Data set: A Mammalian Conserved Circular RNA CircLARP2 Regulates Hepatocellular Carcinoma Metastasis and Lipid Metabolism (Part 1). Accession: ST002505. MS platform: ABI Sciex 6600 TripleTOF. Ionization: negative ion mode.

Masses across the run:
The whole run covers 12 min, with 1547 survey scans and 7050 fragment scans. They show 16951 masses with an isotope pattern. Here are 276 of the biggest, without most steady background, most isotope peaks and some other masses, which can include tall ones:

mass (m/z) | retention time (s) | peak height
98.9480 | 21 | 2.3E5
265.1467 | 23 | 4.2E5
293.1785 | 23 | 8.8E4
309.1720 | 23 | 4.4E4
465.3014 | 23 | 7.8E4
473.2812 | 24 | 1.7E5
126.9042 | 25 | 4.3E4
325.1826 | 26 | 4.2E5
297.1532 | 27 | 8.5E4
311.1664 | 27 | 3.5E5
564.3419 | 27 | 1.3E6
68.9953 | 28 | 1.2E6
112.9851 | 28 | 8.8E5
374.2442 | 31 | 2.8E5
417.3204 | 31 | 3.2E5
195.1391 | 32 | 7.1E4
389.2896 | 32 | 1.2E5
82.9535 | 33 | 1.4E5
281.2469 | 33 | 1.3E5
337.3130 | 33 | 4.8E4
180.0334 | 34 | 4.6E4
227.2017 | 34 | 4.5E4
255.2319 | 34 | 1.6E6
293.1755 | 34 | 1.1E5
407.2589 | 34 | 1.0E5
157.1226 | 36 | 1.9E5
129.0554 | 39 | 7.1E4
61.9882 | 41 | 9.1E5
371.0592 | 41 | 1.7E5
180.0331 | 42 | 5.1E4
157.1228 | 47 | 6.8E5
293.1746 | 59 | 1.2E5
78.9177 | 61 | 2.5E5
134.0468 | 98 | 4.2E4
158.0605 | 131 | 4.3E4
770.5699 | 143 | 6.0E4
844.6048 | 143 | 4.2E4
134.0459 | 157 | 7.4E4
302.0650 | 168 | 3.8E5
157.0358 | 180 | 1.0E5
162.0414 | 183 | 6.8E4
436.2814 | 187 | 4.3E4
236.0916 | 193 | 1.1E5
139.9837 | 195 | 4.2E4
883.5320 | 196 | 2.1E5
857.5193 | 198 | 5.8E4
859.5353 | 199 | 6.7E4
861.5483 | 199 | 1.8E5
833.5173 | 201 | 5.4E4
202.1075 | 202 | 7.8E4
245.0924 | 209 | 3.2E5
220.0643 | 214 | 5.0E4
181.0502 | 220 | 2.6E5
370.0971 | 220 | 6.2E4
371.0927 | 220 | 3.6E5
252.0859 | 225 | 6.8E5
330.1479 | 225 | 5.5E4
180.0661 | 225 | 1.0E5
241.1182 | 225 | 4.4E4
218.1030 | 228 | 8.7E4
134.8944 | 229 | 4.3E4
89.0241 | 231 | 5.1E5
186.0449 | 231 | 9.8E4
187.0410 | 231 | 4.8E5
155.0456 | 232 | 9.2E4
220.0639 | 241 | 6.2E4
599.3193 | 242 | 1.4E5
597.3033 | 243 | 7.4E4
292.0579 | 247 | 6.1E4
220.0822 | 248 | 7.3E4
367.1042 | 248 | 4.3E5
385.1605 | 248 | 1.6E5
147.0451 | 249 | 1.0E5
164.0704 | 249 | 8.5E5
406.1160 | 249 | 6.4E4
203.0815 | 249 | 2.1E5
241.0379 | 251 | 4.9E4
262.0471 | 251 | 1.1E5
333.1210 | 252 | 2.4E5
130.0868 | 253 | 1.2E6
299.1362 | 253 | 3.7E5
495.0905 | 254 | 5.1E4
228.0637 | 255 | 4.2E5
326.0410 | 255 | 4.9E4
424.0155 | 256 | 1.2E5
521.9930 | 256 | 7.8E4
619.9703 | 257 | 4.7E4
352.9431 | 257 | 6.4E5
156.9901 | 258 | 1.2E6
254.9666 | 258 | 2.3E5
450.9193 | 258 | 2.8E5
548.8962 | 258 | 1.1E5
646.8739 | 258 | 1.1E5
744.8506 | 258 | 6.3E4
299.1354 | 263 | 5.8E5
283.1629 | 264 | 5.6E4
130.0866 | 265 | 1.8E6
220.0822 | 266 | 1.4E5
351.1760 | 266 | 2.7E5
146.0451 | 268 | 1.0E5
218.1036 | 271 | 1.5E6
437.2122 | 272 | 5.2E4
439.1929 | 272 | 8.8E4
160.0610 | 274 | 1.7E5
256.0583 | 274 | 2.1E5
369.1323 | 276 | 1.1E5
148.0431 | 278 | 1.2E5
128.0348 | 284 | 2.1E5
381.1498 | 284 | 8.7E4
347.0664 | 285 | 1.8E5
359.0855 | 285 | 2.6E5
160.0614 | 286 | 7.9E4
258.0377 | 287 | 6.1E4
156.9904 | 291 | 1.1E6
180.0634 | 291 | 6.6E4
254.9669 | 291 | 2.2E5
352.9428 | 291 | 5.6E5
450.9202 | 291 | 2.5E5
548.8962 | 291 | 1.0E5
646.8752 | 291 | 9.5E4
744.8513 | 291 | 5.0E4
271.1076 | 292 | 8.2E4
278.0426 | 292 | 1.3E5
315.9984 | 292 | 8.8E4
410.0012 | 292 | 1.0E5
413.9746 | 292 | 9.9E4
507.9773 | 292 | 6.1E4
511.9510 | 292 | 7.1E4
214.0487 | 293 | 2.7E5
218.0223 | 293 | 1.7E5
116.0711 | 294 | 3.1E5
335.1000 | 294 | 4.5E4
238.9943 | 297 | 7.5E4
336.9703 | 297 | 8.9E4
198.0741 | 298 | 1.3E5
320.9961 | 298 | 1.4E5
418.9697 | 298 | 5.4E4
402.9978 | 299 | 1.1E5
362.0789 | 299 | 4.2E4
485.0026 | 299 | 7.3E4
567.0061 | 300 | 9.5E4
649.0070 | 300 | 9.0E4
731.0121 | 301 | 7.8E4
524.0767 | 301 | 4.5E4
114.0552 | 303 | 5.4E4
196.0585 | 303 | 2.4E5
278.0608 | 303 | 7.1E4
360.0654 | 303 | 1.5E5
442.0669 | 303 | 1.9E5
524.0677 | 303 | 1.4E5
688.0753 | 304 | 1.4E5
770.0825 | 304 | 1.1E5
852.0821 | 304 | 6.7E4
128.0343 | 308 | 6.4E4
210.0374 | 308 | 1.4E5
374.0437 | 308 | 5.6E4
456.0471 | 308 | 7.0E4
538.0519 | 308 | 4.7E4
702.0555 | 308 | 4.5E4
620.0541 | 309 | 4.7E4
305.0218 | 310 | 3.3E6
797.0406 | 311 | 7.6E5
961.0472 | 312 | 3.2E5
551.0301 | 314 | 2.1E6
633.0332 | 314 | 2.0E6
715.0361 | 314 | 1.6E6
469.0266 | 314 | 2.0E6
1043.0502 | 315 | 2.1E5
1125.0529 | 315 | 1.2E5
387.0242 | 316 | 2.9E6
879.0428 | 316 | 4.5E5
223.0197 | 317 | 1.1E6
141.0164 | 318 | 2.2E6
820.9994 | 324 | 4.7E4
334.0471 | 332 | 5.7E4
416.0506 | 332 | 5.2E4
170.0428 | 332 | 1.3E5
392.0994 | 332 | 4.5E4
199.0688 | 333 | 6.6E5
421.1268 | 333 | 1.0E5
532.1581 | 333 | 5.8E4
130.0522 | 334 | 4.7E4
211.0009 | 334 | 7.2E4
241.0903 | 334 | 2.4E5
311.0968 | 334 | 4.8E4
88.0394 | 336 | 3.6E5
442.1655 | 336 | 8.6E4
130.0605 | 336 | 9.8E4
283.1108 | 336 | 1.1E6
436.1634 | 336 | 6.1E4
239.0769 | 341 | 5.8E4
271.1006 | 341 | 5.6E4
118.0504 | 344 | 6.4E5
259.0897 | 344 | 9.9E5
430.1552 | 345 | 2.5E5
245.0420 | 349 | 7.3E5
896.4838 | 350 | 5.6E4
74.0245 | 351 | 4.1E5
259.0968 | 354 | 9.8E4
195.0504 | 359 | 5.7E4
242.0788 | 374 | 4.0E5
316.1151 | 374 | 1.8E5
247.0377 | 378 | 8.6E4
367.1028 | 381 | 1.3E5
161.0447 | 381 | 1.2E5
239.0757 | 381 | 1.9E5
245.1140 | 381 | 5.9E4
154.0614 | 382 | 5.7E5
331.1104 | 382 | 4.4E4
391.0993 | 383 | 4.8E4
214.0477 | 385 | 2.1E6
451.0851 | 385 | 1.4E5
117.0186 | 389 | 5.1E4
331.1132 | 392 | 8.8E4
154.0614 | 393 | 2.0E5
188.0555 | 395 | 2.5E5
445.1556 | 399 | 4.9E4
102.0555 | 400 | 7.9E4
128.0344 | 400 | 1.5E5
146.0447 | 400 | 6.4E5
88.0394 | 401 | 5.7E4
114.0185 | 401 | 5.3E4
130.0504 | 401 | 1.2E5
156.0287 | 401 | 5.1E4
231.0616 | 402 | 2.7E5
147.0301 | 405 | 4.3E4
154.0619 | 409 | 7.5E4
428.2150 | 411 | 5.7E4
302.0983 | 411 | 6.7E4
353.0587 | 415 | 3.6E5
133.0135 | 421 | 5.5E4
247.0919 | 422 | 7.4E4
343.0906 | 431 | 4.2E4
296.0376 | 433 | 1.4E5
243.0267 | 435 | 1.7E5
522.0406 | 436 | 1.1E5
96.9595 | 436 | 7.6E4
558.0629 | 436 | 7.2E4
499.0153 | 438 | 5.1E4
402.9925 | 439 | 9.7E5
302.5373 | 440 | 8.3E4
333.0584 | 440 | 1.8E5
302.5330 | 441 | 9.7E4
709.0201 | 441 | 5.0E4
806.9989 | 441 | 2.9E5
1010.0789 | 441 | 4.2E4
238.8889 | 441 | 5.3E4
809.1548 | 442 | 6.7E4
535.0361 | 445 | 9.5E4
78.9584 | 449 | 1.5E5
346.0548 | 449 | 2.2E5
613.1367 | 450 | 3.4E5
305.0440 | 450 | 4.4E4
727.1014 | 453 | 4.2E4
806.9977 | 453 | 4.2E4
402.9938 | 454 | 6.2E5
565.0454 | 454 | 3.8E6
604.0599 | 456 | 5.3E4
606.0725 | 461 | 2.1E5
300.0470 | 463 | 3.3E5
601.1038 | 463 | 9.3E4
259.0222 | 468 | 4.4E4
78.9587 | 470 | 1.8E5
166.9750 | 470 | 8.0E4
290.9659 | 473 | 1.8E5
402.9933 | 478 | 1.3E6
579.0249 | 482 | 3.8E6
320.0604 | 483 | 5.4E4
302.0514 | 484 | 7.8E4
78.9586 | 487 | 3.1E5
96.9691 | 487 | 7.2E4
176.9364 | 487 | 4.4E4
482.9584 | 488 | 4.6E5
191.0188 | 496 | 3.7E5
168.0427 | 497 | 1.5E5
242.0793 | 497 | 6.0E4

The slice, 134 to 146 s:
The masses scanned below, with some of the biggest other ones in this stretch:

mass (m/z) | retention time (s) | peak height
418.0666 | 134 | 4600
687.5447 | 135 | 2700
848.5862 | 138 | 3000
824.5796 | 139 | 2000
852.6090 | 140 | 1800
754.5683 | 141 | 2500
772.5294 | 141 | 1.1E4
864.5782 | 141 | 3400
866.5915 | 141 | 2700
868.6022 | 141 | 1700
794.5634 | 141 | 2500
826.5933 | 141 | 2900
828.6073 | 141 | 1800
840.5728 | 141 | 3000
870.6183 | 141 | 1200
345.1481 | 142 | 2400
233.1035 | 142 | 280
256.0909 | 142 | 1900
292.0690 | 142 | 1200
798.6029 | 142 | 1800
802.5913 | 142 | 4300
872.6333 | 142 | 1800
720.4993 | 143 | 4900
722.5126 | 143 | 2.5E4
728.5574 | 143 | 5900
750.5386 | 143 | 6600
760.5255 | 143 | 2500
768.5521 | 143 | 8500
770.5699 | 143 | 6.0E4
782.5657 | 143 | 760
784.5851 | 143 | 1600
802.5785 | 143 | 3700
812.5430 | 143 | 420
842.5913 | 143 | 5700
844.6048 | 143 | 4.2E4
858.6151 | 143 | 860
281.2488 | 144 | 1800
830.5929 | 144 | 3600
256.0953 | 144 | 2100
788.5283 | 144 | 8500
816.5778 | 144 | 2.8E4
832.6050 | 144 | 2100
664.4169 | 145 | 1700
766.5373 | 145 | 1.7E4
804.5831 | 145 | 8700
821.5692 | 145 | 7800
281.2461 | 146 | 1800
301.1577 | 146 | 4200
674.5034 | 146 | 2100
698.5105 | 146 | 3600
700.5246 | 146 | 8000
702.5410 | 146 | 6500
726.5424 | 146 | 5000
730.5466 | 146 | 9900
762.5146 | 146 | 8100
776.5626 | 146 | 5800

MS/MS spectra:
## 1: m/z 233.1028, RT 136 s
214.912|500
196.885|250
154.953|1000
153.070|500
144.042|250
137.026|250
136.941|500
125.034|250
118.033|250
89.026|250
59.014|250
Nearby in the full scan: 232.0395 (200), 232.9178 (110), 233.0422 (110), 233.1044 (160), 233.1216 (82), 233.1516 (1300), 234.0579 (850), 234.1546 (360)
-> Best ion formula, uncertain: C11H13N4O2-. This scan alone may not settle the call. The spectrum may be mixed.

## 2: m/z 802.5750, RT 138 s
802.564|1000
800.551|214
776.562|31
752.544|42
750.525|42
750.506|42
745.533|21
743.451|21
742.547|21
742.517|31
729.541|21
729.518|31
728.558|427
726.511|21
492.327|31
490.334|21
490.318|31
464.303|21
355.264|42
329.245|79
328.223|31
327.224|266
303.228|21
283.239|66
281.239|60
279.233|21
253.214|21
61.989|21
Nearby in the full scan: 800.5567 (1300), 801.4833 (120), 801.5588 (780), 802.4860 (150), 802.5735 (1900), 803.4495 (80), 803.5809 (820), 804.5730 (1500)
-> Best ion formula, uncertain: C47H81NO7P-. This scan alone may not settle the call.

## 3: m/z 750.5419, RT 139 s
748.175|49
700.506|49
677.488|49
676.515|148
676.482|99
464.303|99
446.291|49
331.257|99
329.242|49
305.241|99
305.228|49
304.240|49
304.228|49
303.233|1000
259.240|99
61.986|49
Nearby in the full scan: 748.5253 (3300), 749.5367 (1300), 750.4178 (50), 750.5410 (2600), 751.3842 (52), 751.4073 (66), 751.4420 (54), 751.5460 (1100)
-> The ion is C43H77NO7P-. (p = 0.99). Likely class: Glycerophospholipids.
Peaks:
- 303.233 C20H31O2-
- 304.228 C19H30NO2-
- 305.228 C23H29-
- 700.506 C42H71NO5P-

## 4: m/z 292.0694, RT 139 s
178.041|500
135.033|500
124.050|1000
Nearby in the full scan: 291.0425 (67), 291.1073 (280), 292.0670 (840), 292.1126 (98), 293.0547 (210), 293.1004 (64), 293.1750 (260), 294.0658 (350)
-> Best ion formula, uncertain: C10H15ClN3O5-. Another ion of the same compound would help confirm this. (p = 0.77).
Peaks:
- 124.050 C5H6N3O-
- 135.033 C4H8ClN2O-

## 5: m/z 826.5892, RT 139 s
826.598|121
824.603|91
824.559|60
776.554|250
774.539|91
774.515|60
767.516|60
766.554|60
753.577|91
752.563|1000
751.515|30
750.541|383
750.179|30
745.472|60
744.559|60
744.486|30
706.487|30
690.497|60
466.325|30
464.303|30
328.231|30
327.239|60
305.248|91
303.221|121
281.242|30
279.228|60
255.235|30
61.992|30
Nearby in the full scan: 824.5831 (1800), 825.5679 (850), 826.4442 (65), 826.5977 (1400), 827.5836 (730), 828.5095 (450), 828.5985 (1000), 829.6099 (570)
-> Formula: undetermined. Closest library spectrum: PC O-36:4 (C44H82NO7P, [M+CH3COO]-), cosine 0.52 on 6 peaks; too weak to name it.

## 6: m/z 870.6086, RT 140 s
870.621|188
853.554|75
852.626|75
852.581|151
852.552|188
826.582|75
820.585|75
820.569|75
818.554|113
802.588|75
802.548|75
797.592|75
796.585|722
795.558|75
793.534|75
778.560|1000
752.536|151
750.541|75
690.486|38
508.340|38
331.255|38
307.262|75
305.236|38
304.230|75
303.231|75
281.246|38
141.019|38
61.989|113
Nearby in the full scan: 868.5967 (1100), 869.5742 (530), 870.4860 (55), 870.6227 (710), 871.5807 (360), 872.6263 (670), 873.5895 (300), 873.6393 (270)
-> Best ion formula, uncertain: C48H87NO10P-. The selected precursor is its M+2 isotope peak. (p = 0.57)

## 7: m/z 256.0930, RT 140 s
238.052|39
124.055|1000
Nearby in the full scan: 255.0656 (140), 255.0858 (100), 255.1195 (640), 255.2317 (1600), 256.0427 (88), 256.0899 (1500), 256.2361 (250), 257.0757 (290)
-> Best ion formula, uncertain: C10H14N3O5-. This scan alone may not settle the call. Much of the strong signal is not assigned to this ion.

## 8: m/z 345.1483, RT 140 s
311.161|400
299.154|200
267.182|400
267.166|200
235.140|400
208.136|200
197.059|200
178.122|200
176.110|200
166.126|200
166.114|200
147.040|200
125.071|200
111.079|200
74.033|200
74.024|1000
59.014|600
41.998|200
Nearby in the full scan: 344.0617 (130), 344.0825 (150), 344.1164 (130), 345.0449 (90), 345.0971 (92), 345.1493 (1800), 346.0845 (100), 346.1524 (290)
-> Mass differences fit H2S to 311.161. Small ions: 74.024 C2H4NO2-, 59.014 C2H3O2-. Commonly read as 74.024 (glycinate), though other structures fit. Tentative formulas, best first: C15H25N2O5S-, score 0.17. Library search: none.

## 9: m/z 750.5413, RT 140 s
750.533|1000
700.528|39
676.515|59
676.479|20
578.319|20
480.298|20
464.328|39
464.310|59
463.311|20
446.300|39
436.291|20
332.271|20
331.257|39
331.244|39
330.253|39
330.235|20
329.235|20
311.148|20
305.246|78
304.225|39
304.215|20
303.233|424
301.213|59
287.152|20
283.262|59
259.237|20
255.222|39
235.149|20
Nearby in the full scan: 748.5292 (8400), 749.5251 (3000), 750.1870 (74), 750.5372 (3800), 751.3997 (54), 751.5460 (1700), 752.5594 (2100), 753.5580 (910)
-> Formula: undetermined. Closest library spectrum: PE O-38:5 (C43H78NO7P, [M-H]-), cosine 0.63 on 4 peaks; too weak to name it. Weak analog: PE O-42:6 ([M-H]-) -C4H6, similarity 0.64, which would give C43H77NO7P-.

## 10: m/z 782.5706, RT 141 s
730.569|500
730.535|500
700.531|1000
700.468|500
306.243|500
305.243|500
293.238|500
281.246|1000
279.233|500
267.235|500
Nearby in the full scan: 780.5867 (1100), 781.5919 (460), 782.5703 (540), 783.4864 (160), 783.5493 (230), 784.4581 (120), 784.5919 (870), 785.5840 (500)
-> Ion C44H81NO8P-, likely [M-H]- of C44H82NO8P; structure open. (p = 0.82).
Peaks:
- 267.235 C17H31O2-
- 279.233 C18H31O2-
- 281.246 C18H33O2-
- 306.243 C19H32NO2-
- 700.531 C39H75NO7P- (C5H6O lost)
- 730.535 C40H77NO8P- (C4H4 lost)

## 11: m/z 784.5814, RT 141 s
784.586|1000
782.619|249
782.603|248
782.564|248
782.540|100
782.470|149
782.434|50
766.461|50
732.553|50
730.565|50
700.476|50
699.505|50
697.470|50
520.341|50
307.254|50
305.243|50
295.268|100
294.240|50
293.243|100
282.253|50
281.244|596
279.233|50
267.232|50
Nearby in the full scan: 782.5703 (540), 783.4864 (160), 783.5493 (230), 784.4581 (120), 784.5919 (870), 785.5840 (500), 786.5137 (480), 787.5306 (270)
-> Best ion formula, uncertain: C44H83NO8P-.

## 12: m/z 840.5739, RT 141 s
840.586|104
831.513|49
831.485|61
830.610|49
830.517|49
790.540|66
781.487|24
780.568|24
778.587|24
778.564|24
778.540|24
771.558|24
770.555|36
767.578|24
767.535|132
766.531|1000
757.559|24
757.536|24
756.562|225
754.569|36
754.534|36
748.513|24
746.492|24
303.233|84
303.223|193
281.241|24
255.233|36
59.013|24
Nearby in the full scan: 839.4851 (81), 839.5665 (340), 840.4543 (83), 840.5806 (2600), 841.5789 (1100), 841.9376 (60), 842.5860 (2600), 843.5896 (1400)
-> The ion is C46H83NO10P-. Much of the strong signal is not assigned to this ion.

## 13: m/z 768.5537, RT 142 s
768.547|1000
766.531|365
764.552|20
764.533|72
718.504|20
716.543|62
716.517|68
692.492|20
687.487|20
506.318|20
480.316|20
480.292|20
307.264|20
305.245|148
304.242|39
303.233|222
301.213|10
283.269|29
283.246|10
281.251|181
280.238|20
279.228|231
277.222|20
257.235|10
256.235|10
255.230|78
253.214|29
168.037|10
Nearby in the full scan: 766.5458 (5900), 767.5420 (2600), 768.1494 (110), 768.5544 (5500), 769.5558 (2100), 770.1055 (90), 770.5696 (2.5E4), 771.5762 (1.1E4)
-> The ion is C43H79NO8P-.

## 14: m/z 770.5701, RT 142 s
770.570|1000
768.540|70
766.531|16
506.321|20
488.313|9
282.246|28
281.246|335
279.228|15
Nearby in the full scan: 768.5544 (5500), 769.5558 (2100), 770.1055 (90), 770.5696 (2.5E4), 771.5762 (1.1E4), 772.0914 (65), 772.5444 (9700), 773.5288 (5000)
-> Ion C43H81NO8P-, likely [M-H]- of C43H82NO8P; structure open. (p = 0.97).
Peaks:
- 281.246 C18H33O2-
- 282.246 C17H32NO2-
- 506.321 C25H49NO7P-
- 770.570 C43H81NO8P- (precursor)

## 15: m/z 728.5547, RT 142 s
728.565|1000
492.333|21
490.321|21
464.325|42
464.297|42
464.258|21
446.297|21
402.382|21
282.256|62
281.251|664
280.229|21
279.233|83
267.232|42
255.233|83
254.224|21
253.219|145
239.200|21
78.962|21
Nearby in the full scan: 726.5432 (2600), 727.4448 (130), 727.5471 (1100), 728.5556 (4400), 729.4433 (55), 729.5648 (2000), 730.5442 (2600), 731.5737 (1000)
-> Ion C41H79NO7P-, likely [M-H]- of C41H80NO7P; structure open. This scan alone may not settle the call. (p = 0.77).
Peaks:
- 253.219 C16H29O2-
- 255.233 C16H31O2-
- 267.232 C17H31O2-
- 279.233 C18H31O2-
- 281.251 C18H33O2-
- 728.565 C41H79NO7P- (precursor)

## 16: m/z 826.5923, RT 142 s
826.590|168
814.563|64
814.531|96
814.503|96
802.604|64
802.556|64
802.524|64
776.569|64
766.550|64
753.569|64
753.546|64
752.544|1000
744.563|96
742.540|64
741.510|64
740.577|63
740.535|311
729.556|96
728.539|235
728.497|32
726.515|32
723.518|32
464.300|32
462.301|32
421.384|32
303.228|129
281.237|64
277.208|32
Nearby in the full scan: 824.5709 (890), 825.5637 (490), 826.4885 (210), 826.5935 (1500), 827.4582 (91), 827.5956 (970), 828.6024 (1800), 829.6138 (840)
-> Best ion formula, uncertain: C46H85NO9P-. This scan alone may not settle the call.

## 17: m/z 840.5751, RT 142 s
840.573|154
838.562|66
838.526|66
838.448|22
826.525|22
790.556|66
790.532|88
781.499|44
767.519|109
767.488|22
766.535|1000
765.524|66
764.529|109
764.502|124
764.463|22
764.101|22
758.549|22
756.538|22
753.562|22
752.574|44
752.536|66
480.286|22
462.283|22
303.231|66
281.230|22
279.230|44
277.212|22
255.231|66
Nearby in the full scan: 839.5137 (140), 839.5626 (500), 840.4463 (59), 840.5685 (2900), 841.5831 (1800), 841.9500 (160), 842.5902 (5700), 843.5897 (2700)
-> The ion is C46H83NO10P-. (p = 0.97). Likely class: Glycerophospholipids.
Peaks:
- 255.231 C16H31O2-
- 279.230 C18H31O2-
- 303.231 C20H31O2-
- 766.535 C43H77NO8P- (C3H6O2 lost)
- 767.519 C43H76O9P- (C3H7NO lost)
- 781.499 C43H74O10P- (C3H9N lost)
- 790.532 C45H77NO8P-
- 790.556 C42H81NO10P- (C4H2 lost)
- 840.573 C46H83NO10P- (precursor)

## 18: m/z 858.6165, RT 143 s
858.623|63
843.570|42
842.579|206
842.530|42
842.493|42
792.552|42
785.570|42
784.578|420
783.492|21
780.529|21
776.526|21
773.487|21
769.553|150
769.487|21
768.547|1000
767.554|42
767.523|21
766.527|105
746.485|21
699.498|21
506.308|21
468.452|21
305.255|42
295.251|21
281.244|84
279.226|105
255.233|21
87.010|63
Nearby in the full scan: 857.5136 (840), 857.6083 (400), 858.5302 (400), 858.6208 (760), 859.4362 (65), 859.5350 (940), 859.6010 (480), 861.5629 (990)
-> A weak lead: PC 38:2, C46H88NO8P, [M+HCOO]-. (p = 0.58).
Peaks:
- 87.010 C3H3O3-
- 785.570 C44H82O9P- (C3H7NO lost)
- 792.552 C45H79NO8P-
- 858.623 C47H89NO10P- (precursor)

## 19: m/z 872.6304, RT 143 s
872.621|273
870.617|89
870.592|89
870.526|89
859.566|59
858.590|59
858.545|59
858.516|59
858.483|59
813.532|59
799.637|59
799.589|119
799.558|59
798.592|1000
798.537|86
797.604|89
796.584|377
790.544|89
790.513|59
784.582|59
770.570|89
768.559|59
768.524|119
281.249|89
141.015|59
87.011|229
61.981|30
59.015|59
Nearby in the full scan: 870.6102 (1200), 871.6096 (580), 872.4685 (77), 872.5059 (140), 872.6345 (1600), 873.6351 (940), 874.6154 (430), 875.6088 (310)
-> Appears at about the same time as scan 18, and the two masses fit one molecule, C46H88NO8P, as [M+HCOO]- there and [M+CH3COO]- here. Going by this scan only: Best ion formula, uncertain: C48H89NO10P-. The selected precursor is its M+2 isotope peak.

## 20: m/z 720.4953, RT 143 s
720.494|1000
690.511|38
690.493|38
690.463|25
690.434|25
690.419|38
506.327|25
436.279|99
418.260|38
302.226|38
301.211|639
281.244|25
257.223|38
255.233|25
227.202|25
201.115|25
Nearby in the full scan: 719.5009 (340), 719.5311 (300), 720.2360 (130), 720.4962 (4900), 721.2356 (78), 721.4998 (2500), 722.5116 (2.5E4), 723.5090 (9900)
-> Ion C41H71NO7P-, likely [M-H]- of C41H72NO7P; structure open. (p = 0.94) Likely class: Glycerophospholipids.

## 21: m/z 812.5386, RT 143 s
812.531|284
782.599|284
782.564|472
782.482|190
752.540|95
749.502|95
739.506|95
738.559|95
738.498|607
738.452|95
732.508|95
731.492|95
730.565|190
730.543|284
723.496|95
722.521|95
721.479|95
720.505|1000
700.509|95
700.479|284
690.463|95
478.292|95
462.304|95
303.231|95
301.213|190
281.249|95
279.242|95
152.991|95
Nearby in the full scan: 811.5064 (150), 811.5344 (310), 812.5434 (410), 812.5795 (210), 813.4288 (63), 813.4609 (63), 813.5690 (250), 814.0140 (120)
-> Best ion formula, uncertain: C44H79NO10P-. This scan alone may not settle the call.

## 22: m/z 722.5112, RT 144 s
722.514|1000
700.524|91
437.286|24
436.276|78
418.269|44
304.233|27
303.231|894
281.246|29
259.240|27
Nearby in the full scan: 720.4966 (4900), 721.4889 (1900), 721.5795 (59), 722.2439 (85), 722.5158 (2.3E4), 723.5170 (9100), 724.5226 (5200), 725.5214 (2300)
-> Ion C41H73NO7P-, likely [M-H]- of C41H74NO7P; structure open. (p = 0.99).
Peaks:
- 303.231 C20H31O2-
- 418.269 C21H41NO5P-
- 722.514 C41H73NO7P- (precursor)

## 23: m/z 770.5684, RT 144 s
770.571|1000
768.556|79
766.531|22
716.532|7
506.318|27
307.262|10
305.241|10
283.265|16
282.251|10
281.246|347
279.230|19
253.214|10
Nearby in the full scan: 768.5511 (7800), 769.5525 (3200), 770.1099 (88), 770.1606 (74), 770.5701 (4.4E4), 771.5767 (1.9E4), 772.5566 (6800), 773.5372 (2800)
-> Ion C43H81NO8P-, likely [M-H]- of C43H82NO8P; structure open. (p = 0.95). Likely class: Glycerophospholipids.
Peaks:
- 279.230 C18H31O2-
- 281.246 C18H33O2-
- 283.265 C18H35O2-
- 770.571 C43H81NO8P- (precursor)
Ranked candidates for C43H82NO8P [M-H]-:
- PE-NMe2(18:1(11Z)/18:1(9Z)), CCCCCCC=CCCCCCCCCCC(=O)OCC(COP(=O)(O)OCCN(C)C)OC(=O)CCCCCCCC=CCCCCCCCC: 0.14
- none of these: 0.86

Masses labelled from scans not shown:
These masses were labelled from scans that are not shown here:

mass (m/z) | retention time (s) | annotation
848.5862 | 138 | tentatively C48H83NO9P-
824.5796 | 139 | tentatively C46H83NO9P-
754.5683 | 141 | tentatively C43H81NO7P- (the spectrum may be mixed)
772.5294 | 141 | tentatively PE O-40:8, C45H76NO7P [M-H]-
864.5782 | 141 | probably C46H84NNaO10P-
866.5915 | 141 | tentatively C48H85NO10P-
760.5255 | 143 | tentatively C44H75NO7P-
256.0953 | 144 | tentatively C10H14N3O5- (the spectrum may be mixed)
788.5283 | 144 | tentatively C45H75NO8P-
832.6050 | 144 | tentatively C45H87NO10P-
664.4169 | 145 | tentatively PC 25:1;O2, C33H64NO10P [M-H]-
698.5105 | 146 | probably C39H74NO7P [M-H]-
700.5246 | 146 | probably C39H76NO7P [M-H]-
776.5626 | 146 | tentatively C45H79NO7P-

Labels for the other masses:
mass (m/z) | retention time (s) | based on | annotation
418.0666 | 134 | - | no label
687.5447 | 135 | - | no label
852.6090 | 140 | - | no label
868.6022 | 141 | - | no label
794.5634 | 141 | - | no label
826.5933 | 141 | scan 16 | tentatively C46H85NO9P-
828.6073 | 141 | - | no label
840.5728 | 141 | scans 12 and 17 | probably C46H83NO10P- (the spectrum may be mixed)
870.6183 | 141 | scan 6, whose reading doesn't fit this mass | no label
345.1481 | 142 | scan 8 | no label
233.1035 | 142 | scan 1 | tentatively C11H13N4O2- (the spectrum may be mixed)
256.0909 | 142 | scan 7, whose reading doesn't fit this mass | no label
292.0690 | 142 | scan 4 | tentatively C10H15ClN3O5-
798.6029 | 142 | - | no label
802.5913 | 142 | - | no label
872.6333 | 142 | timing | probably [M+CH3COO]- of the molecule that gives 858.6151 (tentatively PC 38:2)
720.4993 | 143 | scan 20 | probably C41H72NO7P [M-H]-
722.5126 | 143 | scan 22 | probably C41H74NO7P [M-H]-
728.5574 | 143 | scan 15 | probably C41H80NO7P [M-H]-
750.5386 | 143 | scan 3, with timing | C43H77NO7P-, though it may just be [M+Na-2H]- of the molecule that gives 728.5574 (C41H80NO7P)
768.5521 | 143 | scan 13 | probably C43H79NO8P-
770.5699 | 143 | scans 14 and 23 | probably C43H82NO8P [M-H]-
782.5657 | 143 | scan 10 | probably C44H82NO8P [M-H]-
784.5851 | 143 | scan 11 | tentatively C44H83NO8P-
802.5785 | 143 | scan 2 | tentatively C47H81NO7P-
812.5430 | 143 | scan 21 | tentatively C44H79NO10P-
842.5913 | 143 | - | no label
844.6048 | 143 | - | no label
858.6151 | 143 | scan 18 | tentatively PC 38:2, C46H88NO8P [M+HCOO]-
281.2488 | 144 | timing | probably an in-source fragment of the molecule that gives 728.5574 (C41H80NO7P)
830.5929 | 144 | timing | probably [M+CH3COO]- of the molecule that gives 770.5699 (C43H82NO8P)
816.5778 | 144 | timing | probably [M+HCOO]- of the molecule that gives 770.5699 (C43H82NO8P)
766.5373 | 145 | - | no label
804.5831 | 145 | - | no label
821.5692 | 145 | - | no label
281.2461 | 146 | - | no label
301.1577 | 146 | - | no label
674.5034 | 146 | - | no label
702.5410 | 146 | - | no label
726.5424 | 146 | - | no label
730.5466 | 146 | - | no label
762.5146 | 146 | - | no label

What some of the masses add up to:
- At 143 s, 2 masses probably come from one molecule, tentatively PC 38:2 (C46H88NO8P): 858.6151 [M+HCOO]- and 872.6333 [M+CH3COO]-.
- At 143 s, 3 masses probably come from one molecule, C43H82NO8P: 770.5699 [M-H]-, 816.5778 [M+HCOO]- and 830.5929 [M+CH3COO]-.
- At 143 s, 2 masses probably come from one molecule, C41H80NO7P: 728.5574 [M-H]- and 281.2488 fragment.